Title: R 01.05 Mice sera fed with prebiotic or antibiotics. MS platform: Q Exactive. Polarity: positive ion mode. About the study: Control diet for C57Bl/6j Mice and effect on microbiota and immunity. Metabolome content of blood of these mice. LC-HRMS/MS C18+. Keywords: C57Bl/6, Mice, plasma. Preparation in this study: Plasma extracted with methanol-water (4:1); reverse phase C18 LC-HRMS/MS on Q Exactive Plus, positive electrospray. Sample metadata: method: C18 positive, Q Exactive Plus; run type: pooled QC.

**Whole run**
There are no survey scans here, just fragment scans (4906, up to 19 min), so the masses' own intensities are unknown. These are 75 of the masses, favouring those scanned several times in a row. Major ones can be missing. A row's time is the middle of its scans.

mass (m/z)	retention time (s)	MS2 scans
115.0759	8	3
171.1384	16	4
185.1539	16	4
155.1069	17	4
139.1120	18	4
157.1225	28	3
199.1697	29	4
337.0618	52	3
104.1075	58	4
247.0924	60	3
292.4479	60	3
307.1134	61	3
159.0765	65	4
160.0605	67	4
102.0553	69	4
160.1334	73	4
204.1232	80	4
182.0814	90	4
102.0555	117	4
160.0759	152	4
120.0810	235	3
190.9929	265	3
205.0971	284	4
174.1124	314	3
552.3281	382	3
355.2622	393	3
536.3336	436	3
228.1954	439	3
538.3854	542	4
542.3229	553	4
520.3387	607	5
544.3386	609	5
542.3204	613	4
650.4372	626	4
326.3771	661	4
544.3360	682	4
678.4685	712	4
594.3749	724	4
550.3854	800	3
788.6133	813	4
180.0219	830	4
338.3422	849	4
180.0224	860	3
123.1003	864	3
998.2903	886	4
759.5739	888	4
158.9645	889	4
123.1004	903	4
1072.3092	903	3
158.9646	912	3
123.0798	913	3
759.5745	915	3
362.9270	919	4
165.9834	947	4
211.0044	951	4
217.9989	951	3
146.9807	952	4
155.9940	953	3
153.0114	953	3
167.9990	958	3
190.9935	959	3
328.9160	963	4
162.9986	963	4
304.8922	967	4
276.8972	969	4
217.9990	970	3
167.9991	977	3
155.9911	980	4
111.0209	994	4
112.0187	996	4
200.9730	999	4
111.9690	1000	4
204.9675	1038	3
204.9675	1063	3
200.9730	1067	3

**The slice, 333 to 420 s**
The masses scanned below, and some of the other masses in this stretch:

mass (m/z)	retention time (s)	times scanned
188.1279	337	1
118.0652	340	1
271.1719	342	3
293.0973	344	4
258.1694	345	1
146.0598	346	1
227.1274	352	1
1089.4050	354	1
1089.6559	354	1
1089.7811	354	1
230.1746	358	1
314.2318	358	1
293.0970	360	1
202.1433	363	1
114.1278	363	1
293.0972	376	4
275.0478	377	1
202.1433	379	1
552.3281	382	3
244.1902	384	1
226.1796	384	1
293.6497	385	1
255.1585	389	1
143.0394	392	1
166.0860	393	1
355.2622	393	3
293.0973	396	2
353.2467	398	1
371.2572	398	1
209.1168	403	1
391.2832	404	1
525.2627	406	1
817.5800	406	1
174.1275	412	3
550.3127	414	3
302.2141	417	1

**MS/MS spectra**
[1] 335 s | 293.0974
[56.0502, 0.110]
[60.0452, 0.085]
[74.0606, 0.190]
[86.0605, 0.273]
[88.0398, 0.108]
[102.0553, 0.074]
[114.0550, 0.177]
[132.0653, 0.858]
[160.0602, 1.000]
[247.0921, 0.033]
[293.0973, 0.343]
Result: C10H16N2O8, seen as [M+H]+. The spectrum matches EDTA, O=C(O)CN(CCN(CC(=O)O)CC(=O)O)CC(=O)O (MSI level 2). A positional isomer or stereoisomer could give the same spectrum.

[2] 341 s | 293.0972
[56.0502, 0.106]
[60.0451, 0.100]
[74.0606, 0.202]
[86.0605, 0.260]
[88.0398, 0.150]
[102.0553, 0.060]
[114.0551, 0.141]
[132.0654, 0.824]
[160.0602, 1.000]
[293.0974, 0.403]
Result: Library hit: EDTA; C10H16N2O8; [M+H]+; O=C(O)CN(CCN(CC(=O)O)CC(=O)O)CC(=O)O. No standard was run, so an isomer is possible.

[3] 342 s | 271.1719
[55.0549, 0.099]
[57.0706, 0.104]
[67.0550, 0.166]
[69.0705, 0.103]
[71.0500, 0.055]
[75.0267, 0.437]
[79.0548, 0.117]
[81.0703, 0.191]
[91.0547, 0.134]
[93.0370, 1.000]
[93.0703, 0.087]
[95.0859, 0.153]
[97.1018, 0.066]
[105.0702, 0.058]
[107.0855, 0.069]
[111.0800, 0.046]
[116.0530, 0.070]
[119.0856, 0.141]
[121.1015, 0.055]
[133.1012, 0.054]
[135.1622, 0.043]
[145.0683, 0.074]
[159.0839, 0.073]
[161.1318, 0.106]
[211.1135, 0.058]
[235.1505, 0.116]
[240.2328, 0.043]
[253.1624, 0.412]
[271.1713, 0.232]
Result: Precursor ion composition C15H27O2S+; no structure assigned.

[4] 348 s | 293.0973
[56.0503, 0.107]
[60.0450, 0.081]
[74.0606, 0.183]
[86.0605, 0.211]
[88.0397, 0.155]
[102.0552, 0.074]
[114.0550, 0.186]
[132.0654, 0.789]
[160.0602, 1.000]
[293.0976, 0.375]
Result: EDTA, C10H16N2O8, [M+H]+, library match (level 2). SMILES O=C(O)CN(CCN(CC(=O)O)CC(=O)O)CC(=O)O

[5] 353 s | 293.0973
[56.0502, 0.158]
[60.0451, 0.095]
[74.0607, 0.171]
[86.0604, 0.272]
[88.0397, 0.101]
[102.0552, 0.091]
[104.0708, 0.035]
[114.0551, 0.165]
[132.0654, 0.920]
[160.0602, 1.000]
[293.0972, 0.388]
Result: [M+H]+ of EDTA (C10H16N2O8); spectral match. O=C(O)CN(CCN(CC(=O)O)CC(=O)O)CC(=O)O

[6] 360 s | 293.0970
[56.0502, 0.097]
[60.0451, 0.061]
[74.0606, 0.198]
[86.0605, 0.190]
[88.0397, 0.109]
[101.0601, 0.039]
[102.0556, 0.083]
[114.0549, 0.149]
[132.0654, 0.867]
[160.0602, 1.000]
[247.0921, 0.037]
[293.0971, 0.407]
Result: Putatively EDTA (C10H16N2O8, [M+H]+): OC(=O)CN(CCN(CC(=O)O)CC(=O)O)CC(=O)O Isomers are not excluded.

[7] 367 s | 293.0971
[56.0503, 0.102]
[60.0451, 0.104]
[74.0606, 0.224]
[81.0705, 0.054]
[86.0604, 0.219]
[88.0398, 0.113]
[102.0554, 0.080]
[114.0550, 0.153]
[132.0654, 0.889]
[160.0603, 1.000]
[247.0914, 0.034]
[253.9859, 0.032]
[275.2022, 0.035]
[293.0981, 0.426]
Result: [M+H]+, C10H16N2O8, O=C(O)CN(CCN(CC(=O)O)CC(=O)O)CC(=O)O, EDTA [level 2] Stereochemistry is not determined.

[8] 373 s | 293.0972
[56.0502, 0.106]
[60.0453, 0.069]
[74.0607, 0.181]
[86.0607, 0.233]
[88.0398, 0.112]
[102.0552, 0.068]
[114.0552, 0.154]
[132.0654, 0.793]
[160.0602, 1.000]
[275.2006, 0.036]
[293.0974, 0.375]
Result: C10H16N2O8, seen as [M+H]+. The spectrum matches EDTA, O=C(O)CN(CCN(CC(=O)O)CC(=O)O)CC(=O)O (MSI level 2). A positional isomer or stereoisomer could give the same spectrum.

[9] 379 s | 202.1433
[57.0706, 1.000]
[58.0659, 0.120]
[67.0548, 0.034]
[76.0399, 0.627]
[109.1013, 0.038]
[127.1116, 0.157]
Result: Capryloylglycine, C10H19NO3, [M+H]+, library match (level 2). SMILES CCCCCCCC(=O)NCC(=O)O Regioisomers cannot be ruled out by MS2.

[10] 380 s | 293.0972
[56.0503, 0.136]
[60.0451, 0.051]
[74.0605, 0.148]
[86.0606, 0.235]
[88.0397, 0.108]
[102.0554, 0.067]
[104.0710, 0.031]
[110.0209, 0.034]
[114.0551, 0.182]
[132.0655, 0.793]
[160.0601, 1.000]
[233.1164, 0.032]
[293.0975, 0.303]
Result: Neutral formula C10H16N2O8 ([M+H]+); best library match EDTA, SMILES O=C(O)CN(CCN(CC(=O)O)CC(=O)O)CC(=O)O.

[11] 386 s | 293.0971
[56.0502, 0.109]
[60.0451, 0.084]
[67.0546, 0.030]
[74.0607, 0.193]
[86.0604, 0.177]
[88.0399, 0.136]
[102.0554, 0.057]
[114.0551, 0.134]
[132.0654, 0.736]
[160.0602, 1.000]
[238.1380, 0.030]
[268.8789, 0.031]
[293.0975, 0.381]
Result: EDTA, C10H16N2O8, [M+H]+, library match (level 2). SMILES O=C(O)CN(CCN(CC(=O)O)CC(=O)O)CC(=O)O

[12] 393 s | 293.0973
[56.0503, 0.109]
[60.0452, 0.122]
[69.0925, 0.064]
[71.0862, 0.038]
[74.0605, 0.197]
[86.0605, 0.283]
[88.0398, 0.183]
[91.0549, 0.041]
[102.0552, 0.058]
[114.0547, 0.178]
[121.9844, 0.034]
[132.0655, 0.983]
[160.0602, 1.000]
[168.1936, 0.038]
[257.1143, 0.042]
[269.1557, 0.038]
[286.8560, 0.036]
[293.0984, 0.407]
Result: Putatively EDTA (C10H16N2O8, [M+H]+): O=C(O)CN(CCN(CC(=O)O)CC(=O)O)CC(=O)O A positional isomer or stereoisomer could give the same spectrum.

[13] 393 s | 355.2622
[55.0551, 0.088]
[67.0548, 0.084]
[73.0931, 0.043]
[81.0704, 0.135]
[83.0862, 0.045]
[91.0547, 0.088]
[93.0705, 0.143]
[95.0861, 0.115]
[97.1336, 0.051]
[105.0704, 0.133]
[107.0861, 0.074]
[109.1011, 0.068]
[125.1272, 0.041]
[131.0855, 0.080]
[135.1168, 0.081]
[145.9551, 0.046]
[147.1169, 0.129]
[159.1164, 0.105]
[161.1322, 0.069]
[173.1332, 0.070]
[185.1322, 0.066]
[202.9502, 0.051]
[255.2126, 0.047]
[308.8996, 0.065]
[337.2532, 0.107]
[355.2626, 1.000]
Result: Ion formula C24H35O2+; adduct and structure open.

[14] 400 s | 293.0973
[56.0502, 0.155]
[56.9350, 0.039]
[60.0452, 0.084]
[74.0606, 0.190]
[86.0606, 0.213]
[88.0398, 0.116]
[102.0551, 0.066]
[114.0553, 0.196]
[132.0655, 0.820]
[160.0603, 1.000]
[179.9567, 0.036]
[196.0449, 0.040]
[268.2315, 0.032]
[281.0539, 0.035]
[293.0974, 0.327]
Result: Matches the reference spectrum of EDTA. Formula C10H16N2O8, ion [M+H]+, structure O=C(O)CN(CCN(CC(=O)O)CC(=O)O)CC(=O)O. A positional isomer or stereoisomer could give the same spectrum.

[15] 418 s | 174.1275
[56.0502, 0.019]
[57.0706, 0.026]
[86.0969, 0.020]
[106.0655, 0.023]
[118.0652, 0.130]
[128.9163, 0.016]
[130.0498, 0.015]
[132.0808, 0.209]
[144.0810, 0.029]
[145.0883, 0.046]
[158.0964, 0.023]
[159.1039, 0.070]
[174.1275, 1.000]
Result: Level 2: 2,2,4-Trimethyl-1,2-dihydroquinoline | C12H15N | [M+H]+ | CC1=CC(C)(C)Nc2ccccc21 Isomers are not excluded.

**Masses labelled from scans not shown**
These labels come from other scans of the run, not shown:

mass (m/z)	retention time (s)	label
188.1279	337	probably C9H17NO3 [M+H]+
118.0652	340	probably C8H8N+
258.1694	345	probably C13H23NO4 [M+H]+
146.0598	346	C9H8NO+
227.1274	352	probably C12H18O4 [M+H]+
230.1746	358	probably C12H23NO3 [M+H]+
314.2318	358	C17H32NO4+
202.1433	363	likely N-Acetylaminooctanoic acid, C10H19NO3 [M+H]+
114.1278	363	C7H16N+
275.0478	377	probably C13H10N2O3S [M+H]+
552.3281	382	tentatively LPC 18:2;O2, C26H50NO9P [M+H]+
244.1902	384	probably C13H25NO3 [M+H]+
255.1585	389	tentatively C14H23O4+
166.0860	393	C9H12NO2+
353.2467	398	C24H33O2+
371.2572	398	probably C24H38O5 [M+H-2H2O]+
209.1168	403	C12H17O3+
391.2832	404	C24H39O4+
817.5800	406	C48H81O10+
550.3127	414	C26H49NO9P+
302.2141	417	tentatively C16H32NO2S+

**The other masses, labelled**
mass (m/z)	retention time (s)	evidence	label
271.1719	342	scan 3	C15H27O2S+
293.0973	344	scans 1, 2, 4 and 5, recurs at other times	putatively EDTA, C10H16N2O8 [M+H]+, usually a lab contaminant (perhaps background, or a peak's tail)
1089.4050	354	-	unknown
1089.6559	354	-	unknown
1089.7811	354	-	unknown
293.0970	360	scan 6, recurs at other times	putatively EDTA, C10H16N2O8 [M+H]+, usually a lab contaminant (perhaps background, or a peak's tail)
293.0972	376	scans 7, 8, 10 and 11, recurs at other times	putatively EDTA, C10H16N2O8 [M+H]+, usually a lab contaminant (perhaps background, or a peak's tail)
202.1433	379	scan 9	putatively Capryloylglycine, C10H19NO3 [M+H]+
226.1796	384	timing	probably [M+H-H2O]+ of the molecule that gives 244.1902 (C13H25NO3)
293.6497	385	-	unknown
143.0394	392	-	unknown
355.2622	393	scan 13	C24H35O2+
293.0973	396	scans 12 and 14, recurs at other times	putatively EDTA, C10H16N2O8 [M+H]+, usually a lab contaminant (perhaps background, or a peak's tail)
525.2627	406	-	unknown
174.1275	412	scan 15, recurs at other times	putatively 2,2,4-Trimethyl-1,2-dihydroquinoline, C12H15N [M+H]+, usually a lab contaminant (perhaps background, or a peak's tail)

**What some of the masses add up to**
- At 384 s, 2 masses probably come from one molecule, C13H25NO3: 244.1902 [M+H]+ and 226.1796 [M+H-H2O]+.